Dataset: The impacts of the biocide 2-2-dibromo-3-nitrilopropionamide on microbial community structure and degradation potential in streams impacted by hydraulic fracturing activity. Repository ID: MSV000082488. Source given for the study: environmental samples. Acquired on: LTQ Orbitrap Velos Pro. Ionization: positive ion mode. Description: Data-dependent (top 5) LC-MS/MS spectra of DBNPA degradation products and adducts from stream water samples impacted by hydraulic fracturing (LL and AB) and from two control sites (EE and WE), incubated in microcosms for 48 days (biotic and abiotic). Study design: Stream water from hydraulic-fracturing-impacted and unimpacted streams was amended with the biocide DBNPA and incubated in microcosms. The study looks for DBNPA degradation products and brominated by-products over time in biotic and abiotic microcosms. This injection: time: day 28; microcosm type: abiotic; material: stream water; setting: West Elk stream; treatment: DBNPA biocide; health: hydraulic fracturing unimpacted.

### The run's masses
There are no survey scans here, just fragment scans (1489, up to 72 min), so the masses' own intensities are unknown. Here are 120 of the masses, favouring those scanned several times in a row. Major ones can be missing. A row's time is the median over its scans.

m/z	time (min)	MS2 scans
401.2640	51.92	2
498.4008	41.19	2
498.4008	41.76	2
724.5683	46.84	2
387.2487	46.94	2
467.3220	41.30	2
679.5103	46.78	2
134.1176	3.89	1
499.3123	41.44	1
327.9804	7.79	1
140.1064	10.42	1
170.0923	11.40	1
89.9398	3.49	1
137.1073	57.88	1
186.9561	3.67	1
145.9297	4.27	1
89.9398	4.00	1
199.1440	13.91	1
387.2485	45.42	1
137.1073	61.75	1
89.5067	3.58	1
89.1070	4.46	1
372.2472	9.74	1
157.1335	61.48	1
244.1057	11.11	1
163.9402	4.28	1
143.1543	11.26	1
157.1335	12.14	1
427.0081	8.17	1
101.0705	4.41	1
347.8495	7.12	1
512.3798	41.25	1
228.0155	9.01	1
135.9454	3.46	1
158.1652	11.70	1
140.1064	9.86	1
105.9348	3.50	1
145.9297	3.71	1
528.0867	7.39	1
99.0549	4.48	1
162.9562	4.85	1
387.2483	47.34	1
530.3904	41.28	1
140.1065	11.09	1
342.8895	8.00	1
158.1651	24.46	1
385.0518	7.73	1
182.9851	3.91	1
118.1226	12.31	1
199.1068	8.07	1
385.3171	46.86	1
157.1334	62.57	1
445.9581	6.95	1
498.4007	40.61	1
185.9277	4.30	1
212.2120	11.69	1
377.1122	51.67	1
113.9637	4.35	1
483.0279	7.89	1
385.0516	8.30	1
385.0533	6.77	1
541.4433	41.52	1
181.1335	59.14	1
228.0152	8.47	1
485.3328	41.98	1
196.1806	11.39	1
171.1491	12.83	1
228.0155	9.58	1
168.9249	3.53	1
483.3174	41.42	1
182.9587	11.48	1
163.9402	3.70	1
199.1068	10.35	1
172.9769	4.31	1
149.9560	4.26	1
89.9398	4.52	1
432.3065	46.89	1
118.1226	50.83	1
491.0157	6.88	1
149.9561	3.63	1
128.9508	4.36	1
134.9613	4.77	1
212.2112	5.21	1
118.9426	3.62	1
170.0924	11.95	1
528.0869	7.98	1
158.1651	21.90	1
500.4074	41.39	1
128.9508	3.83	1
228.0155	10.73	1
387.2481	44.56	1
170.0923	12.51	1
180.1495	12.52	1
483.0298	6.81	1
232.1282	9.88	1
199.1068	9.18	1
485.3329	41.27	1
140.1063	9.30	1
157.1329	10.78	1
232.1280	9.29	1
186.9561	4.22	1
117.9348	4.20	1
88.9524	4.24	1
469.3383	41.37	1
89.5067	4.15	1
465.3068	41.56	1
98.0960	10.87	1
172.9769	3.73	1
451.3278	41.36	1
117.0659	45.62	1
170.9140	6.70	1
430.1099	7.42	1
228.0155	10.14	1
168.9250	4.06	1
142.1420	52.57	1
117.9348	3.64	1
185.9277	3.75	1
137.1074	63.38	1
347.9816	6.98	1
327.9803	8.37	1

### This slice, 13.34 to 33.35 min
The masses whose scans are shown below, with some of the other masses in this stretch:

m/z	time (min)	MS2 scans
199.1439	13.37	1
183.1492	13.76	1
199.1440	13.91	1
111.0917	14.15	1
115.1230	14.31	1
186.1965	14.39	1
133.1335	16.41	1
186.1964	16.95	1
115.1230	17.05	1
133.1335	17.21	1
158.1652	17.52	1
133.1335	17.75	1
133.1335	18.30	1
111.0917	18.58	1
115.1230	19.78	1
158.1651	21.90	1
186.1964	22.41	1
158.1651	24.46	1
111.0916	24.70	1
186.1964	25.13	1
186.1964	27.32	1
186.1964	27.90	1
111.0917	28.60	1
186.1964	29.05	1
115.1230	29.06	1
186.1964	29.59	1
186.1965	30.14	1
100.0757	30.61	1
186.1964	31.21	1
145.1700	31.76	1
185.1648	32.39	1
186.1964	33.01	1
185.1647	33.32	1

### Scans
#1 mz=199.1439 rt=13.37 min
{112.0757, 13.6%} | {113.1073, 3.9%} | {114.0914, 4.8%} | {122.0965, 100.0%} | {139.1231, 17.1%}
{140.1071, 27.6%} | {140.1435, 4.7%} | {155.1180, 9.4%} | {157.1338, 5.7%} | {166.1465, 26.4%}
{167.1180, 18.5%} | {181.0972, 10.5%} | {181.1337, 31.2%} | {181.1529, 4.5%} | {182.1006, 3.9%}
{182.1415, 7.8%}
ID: Best ion formula, uncertain: C10H19N2O2+. This spectrum alone may not be enough to confirm it.
Peak formulas, by exact mass:
  112.0757 C6H10NO+ loss of C4H9NO
  114.0914 C6H12NO+ loss of C4H7NO
  122.0965 C8H12N+ loss of C2H7NO2
  139.1231 C8H15N2+ loss of C2H4O2
  140.1071 C8H14NO+ loss of C2H5NO
  140.1435 C9H18N+ loss of CHNO2
  155.1180 C8H15N2O+ loss of C2H4O
  157.1338 C8H17N2O+ loss of C2H2O
  167.1180 C9H15N2O+ loss of CH4O
  181.1337 C10H17N2O+ loss of H2O

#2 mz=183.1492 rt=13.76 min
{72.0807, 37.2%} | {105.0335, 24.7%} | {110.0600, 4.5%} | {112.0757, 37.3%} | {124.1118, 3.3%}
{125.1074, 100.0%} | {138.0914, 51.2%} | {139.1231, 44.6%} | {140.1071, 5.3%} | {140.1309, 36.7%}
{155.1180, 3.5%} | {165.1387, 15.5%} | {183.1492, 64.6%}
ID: Composition C10H19N2O+; not identified further.
Peak formulas, by exact mass:
  72.0807 C4H10N+
  110.0600 C6H8NO+ loss of C4H11N
  112.0757 C6H10NO+ loss of C4H9N
  125.1074 C7H13N2+ loss of C3H6O
  138.0914 C8H12NO+ loss of C2H7N
  139.1231 C8H15N2+ loss of C2H4O
  140.1071 C8H14NO+ loss of C2H5N
  165.1387 C10H17N2+ loss of H2O
  183.1492 C10H19N2O+ (precursor)

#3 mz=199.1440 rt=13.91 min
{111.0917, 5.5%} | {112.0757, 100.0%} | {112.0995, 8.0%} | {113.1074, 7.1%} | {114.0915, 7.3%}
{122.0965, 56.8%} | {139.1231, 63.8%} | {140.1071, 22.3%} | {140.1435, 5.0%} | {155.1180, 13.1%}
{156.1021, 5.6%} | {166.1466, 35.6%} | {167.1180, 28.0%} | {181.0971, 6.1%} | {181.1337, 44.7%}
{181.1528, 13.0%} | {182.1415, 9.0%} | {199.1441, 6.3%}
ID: Composition C10H19N2O2+; not identified further.
Peak formulas, by exact mass:
  111.0917 C6H11N2+ loss of C4H8O2
  112.0757 C6H10NO+ loss of C4H9NO
  113.1074 C6H13N2+ loss of C4H6O2
  114.0915 C6H12NO+ loss of C4H7NO
  122.0965 C8H12N+ loss of C2H7NO2
  139.1231 C8H15N2+ loss of C2H4O2
  140.1071 C8H14NO+ loss of C2H5NO
  140.1435 C9H18N+ loss of CHNO2
  155.1180 C8H15N2O+ loss of C2H4O
  156.1021 C8H14NO2+ loss of C2H5N
  167.1180 C9H15N2O+ loss of CH4O
  181.1337 C10H17N2O+ loss of H2O
  199.1441 C10H19N2O2+ (precursor)

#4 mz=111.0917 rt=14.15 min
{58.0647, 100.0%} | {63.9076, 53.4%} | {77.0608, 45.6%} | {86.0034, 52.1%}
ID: Composition C6H11N2+; not identified further. Some main peaks are unassigned, so the spectrum may be mixed.

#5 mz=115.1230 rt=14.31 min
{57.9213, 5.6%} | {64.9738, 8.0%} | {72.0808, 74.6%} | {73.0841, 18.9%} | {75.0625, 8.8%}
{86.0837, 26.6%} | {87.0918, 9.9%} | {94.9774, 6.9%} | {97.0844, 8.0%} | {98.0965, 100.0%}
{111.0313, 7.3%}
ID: Likely formula C6H14N2 ([M+H]+, ion C6H15N2+).
Peak formulas, by exact mass:
  72.0808 C4H10N+ loss of C2H5N
  87.0918 C4H11N2+ loss of C2H4
  98.0965 C6H12N+ loss of NH3

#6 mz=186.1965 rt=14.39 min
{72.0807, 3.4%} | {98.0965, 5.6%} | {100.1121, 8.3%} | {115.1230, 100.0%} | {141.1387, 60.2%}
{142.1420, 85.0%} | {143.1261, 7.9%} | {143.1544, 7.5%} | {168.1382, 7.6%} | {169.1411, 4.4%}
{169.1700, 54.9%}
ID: Likely formula C10H23N3 ([M+H]+, ion C10H24N3+).
Peak formulas, by exact mass:
  98.0965 C6H12N+ loss of C4H12N2
  100.1121 C6H14N+ loss of C4H10N2
  115.1230 C6H15N2+ loss of C4H9N
  141.1387 C8H17N2+ loss of C2H7N
  143.1544 C8H19N2+ loss of C2H5N
  169.1700 C10H21N2+ loss of NH3

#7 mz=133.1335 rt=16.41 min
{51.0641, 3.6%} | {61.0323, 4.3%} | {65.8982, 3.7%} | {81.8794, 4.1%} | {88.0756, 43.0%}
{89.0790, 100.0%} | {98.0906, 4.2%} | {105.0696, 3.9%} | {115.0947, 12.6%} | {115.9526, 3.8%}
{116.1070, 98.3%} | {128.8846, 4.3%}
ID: Likely formula C6H16N2O ([M+H]+, ion C6H17N2O+).
Peak formulas, by exact mass:
  88.0756 C4H10NO+ loss of C2H7N
  116.1070 C6H14NO+ loss of NH3

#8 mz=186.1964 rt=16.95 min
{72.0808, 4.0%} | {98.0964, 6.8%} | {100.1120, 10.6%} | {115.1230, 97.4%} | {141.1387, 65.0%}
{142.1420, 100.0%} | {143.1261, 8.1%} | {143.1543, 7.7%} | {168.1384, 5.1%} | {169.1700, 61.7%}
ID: Likely formula C10H23N3 ([M+H]+, ion C10H24N3+).
Peak formulas, by exact mass:
  72.0808 C4H10N+
  98.0964 C6H12N+ loss of C4H12N2
  100.1120 C6H14N+ loss of C4H10N2
  115.1230 C6H15N2+ loss of C4H9N
  141.1387 C8H17N2+ loss of C2H7N
  143.1543 C8H19N2+ loss of C2H5N
  169.1700 C10H21N2+ loss of NH3

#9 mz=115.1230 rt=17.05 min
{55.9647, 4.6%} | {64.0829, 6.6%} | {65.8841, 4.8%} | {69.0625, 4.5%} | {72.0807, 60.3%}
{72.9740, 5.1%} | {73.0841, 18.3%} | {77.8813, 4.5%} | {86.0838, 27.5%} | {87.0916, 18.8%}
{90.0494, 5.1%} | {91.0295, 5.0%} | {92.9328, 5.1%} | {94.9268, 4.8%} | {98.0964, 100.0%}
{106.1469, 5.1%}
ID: Best ion formula, uncertain: C6H15N2+. This spectrum alone may not be enough to confirm it.
Peak formulas, by exact mass:
  72.0807 C4H10N+ loss of C2H5N
  87.0916 C4H11N2+ loss of C2H4
  98.0964 C6H12N+ loss of NH3

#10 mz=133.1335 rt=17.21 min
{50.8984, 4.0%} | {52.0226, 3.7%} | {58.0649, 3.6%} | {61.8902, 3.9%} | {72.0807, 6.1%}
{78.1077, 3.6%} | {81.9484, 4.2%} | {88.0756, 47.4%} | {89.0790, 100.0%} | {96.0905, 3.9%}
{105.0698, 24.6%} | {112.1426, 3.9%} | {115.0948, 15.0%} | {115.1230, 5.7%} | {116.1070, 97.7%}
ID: Likely formula C6H16N2O ([M+H]+, ion C6H17N2O+).
Peak formulas, by exact mass:
  72.0807 C4H10N+ loss of C2H7NO
  88.0756 C4H10NO+ loss of C2H7N
  115.1230 C6H15N2+ loss of H2O
  116.1070 C6H14NO+ loss of NH3

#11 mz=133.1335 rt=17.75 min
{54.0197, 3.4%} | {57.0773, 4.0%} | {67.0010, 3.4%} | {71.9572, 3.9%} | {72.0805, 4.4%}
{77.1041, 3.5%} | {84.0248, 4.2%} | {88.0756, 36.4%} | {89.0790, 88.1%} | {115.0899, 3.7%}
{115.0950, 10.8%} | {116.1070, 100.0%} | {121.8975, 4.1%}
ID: Likely formula C6H16N2O ([M+H]+, ion C6H17N2O+).
Peak formulas, by exact mass:
  72.0805 C4H10N+ loss of C2H7NO
  88.0756 C4H10NO+ loss of C2H7N
  116.1070 C6H14NO+ loss of NH3

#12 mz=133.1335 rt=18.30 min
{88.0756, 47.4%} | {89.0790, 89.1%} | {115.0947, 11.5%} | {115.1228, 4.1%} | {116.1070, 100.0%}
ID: Likely formula C6H16N2O ([M+H]+, ion C6H17N2O+).
Peak formulas, by exact mass:
  88.0756 C4H10NO+ loss of C2H7N
  115.1228 C6H15N2+ loss of H2O
  116.1070 C6H14NO+ loss of NH3

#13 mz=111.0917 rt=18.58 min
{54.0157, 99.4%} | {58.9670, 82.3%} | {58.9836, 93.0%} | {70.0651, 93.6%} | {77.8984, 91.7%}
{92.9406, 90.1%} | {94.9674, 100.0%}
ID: Best ion formula, uncertain: C6H11N2+. Some main peaks are unassigned, so the spectrum may be mixed.

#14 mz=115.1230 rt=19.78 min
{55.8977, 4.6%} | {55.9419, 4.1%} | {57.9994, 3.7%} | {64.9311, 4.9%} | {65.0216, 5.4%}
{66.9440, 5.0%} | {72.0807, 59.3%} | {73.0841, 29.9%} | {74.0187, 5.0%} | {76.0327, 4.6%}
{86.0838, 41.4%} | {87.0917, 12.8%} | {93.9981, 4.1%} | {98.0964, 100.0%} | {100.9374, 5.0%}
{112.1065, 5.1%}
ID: Best ion formula, uncertain: C6H15N2+. Possibly formed in the source.
Peak formulas, by exact mass:
  72.0807 C4H10N+ loss of C2H5N
  87.0917 C4H11N2+ loss of C2H4
  98.0964 C6H12N+ loss of NH3

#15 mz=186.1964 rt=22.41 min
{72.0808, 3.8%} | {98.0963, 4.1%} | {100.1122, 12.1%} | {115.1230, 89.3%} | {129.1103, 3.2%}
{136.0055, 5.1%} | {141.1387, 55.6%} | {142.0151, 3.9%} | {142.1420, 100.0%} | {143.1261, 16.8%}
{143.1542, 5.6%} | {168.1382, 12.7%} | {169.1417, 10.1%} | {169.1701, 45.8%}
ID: Likely formula C10H23N3 ([M+H]+, ion C10H24N3+).
Peak formulas, by exact mass:
  98.0963 C6H12N+ loss of C4H12N2
  100.1122 C6H14N+ loss of C4H10N2
  115.1230 C6H15N2+ loss of C4H9N
  141.1387 C8H17N2+ loss of C2H7N
  143.1542 C8H19N2+ loss of C2H5N
  169.1701 C10H21N2+ loss of NH3

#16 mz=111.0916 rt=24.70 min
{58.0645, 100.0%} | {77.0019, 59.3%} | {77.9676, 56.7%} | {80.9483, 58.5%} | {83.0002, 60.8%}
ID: Composition C6H11N2+; not identified further. Some main peaks are unassigned, so the spectrum may be mixed.

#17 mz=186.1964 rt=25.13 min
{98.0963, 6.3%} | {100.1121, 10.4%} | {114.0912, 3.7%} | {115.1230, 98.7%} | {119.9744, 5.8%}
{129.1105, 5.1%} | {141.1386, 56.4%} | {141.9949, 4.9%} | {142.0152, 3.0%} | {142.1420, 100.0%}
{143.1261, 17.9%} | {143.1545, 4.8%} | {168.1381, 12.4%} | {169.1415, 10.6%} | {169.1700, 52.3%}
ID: Likely formula C10H23N3 ([M+H]+, ion C10H24N3+).
Peak formulas, by exact mass:
  98.0963 C6H12N+ loss of C4H12N2
  100.1121 C6H14N+ loss of C4H10N2
  115.1230 C6H15N2+ loss of C4H9N
  141.1386 C8H17N2+ loss of C2H7N
  143.1545 C8H19N2+ loss of C2H5N
  169.1700 C10H21N2+ loss of NH3

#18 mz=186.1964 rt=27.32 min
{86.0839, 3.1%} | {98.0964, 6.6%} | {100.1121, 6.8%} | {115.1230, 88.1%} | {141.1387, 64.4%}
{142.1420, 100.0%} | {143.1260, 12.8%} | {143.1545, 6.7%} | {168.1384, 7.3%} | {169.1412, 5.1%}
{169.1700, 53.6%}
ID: Likely formula C10H23N3 ([M+H]+, ion C10H24N3+).
Peak formulas, by exact mass:
  98.0964 C6H12N+ loss of C4H12N2
  100.1121 C6H14N+ loss of C4H10N2
  115.1230 C6H15N2+ loss of C4H9N
  141.1387 C8H17N2+ loss of C2H7N
  143.1545 C8H19N2+ loss of C2H5N
  169.1700 C10H21N2+ loss of NH3

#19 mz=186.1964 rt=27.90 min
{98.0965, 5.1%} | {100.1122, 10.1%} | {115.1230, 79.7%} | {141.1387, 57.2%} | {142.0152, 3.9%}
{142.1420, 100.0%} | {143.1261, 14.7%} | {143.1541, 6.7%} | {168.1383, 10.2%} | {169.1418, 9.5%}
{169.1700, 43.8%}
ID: Likely formula C10H23N3 ([M+H]+, ion C10H24N3+).
Peak formulas, by exact mass:
  98.0965 C6H12N+ loss of C4H12N2
  100.1122 C6H14N+ loss of C4H10N2
  115.1230 C6H15N2+ loss of C4H9N
  141.1387 C8H17N2+ loss of C2H7N
  143.1541 C8H19N2+ loss of C2H5N
  169.1700 C10H21N2+ loss of NH3

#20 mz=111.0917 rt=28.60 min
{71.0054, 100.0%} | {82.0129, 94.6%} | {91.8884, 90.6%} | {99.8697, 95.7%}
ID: Best ion formula, uncertain: C6H11N2+. Some main peaks are unassigned, so the spectrum may be mixed.

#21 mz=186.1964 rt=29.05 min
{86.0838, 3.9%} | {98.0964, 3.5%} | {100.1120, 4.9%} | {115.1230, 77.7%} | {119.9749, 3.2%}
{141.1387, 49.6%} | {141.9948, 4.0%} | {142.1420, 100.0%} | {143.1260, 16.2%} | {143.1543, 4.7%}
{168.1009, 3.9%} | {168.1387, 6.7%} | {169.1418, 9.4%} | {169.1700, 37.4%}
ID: Likely formula C10H23N3 ([M+H]+, ion C10H24N3+).
Peak formulas, by exact mass:
  100.1120 C6H14N+ loss of C4H10N2
  115.1230 C6H15N2+ loss of C4H9N
  141.1387 C8H17N2+ loss of C2H7N
  143.1543 C8H19N2+ loss of C2H5N
  169.1700 C10H21N2+ loss of NH3

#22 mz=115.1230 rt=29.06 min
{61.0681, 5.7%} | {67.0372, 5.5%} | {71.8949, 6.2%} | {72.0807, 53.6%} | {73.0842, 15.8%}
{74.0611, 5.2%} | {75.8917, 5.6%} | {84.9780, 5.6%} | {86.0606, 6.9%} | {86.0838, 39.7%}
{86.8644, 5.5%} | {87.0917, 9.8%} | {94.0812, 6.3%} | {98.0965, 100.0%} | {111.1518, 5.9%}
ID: Best ion formula, uncertain: C6H15N2+. Possibly formed in the source.
Peak formulas, by exact mass:
  72.0807 C4H10N+ loss of C2H5N
  87.0917 C4H11N2+ loss of C2H4
  98.0965 C6H12N+ loss of NH3

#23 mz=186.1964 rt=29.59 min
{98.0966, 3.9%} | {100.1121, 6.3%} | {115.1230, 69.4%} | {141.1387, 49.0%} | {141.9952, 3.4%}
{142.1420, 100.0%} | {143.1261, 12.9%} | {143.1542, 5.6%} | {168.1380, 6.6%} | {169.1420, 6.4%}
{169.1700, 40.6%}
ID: Likely formula C10H23N3 ([M+H]+, ion C10H24N3+).
Peak formulas, by exact mass:
  100.1121 C6H14N+ loss of C4H10N2
  115.1230 C6H15N2+ loss of C4H9N
  141.1387 C8H17N2+ loss of C2H7N
  143.1542 C8H19N2+ loss of C2H5N
  169.1700 C10H21N2+ loss of NH3

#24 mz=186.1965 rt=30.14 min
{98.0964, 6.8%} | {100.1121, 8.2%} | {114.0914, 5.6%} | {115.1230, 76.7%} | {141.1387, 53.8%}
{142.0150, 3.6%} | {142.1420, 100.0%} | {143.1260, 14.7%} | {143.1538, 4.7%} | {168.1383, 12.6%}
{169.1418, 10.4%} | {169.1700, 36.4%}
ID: Likely formula C10H23N3 ([M+H]+, ion C10H24N3+).
Peak formulas, by exact mass:
  98.0964 C6H12N+ loss of C4H12N2
  100.1121 C6H14N+ loss of C4H10N2
  115.1230 C6H15N2+ loss of C4H9N
  141.1387 C8H17N2+ loss of C2H7N
  143.1538 C8H19N2+ loss of C2H5N
  169.1700 C10H21N2+ loss of NH3

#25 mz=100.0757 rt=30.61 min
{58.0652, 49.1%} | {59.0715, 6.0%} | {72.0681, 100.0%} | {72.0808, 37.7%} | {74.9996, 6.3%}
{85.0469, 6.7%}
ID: Composition C5H10NO+; not identified further. Some main peaks are unassigned, so the spectrum may be mixed.

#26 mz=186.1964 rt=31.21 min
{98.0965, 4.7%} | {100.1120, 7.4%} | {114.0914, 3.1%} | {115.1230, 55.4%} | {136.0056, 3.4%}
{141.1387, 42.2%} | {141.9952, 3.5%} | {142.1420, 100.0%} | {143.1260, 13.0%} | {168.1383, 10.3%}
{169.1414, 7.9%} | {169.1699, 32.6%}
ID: Likely formula C10H23N3 ([M+H]+, ion C10H24N3+).
Peak formulas, by exact mass:
  98.0965 C6H12N+ loss of C4H12N2
  100.1120 C6H14N+ loss of C4H10N2
  115.1230 C6H15N2+ loss of C4H9N
  141.1387 C8H17N2+ loss of C2H7N
  169.1699 C10H21N2+ loss of NH3

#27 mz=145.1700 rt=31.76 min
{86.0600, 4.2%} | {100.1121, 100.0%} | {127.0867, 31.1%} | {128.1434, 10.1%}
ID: Likely formula C8H20N2 ([M+H]+, ion C8H21N2+).
Peak formulas, by exact mass:
  100.1121 C6H14N+ loss of C2H7N
  128.1434 C8H18N+ loss of NH3

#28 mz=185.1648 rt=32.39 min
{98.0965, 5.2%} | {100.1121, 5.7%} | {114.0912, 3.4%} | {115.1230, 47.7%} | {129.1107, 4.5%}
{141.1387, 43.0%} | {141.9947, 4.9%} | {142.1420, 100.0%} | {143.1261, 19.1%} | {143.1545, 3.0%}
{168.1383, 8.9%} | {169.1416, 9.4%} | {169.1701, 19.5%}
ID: Composition C10H21N2O+; not identified further. Some main peaks are unassigned, so the spectrum may be mixed.

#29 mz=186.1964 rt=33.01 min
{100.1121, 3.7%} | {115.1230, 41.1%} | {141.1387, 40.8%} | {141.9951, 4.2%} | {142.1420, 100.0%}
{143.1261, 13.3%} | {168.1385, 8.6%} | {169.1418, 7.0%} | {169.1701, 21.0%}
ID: Likely formula C10H23N3 ([M+H]+, ion C10H24N3+). Some main peaks are unassigned, so the spectrum may be mixed.

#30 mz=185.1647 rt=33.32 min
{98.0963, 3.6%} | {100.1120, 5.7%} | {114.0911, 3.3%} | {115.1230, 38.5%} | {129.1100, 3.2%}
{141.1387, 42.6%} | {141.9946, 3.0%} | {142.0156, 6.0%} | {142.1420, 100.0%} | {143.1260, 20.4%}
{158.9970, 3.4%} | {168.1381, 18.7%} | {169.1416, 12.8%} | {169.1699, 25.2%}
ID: Composition C10H21N2O+; not identified further. Some main peaks are unassigned, so the spectrum may be mixed.

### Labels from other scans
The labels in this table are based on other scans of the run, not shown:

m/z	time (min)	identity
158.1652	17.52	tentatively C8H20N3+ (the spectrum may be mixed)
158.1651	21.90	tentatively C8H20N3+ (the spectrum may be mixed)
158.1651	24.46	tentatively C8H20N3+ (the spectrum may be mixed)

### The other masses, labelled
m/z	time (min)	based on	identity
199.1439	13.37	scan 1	tentatively C10H19N2O2+
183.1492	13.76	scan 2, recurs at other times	C10H19N2O+ (perhaps background, or a peak's tail)
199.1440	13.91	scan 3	C10H19N2O2+
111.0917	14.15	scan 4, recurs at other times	probably C6H11N2+ (the spectrum may be mixed) (perhaps background, or a peak's tail)
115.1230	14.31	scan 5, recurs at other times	probably C6H14N2 [M+H]+ (perhaps background, or a peak's tail)
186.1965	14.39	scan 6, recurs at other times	probably C10H23N3 [M+H]+ (perhaps background, or a peak's tail)
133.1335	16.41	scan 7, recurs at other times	probably C6H16N2O [M+H]+ (perhaps background, or a peak's tail)
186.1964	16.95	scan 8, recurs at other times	probably C10H23N3 [M+H]+ (perhaps background, or a peak's tail)
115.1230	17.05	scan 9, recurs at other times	tentatively C6H15N2+ (perhaps background, or a peak's tail)
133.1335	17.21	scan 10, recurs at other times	probably C6H16N2O [M+H]+ (perhaps background, or a peak's tail)
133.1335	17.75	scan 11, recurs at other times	probably C6H16N2O [M+H]+ (perhaps background, or a peak's tail)
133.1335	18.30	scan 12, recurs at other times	probably C6H16N2O [M+H]+ (perhaps background, or a peak's tail)
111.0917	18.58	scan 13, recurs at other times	tentatively C6H11N2+ (the spectrum may be mixed) (perhaps background, or a peak's tail)
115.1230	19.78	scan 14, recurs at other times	tentatively C6H15N2+ (perhaps background, or a peak's tail)
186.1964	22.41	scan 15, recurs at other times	probably C10H23N3 [M+H]+ (perhaps background, or a peak's tail)
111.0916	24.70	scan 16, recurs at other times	probably C6H11N2+ (the spectrum may be mixed) (perhaps background, or a peak's tail)
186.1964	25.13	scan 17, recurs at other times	probably C10H23N3 [M+H]+ (perhaps background, or a peak's tail)
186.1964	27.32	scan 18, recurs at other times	probably C10H23N3 [M+H]+ (perhaps background, or a peak's tail)
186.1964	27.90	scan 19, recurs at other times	probably C10H23N3 [M+H]+ (perhaps background, or a peak's tail)
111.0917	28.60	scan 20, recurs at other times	tentatively C6H11N2+ (the spectrum may be mixed) (perhaps background, or a peak's tail)
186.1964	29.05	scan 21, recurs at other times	probably C10H23N3 [M+H]+ (perhaps background, or a peak's tail)
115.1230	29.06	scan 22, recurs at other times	tentatively C6H15N2+ (perhaps background, or a peak's tail)
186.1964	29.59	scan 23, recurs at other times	probably C10H23N3 [M+H]+ (perhaps background, or a peak's tail)
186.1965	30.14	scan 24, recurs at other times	probably C10H23N3 [M+H]+ (perhaps background, or a peak's tail)
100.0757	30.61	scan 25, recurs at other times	probably C5H10NO+ (the spectrum may be mixed) (perhaps background, or a peak's tail)
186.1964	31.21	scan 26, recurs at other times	probably C10H23N3 [M+H]+ (perhaps background, or a peak's tail)
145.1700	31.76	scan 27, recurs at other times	probably C8H20N2 [M+H]+ (perhaps background, or a peak's tail)
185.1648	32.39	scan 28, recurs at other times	probably C10H21N2O+ (the spectrum may be mixed) (perhaps background, or a peak's tail)
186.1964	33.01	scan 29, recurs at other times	probably C10H23N3 [M+H]+ (the spectrum may be mixed) (perhaps background, or a peak's tail)
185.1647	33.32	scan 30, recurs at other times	probably C10H21N2O+ (the spectrum may be mixed) (perhaps background, or a peak's tail)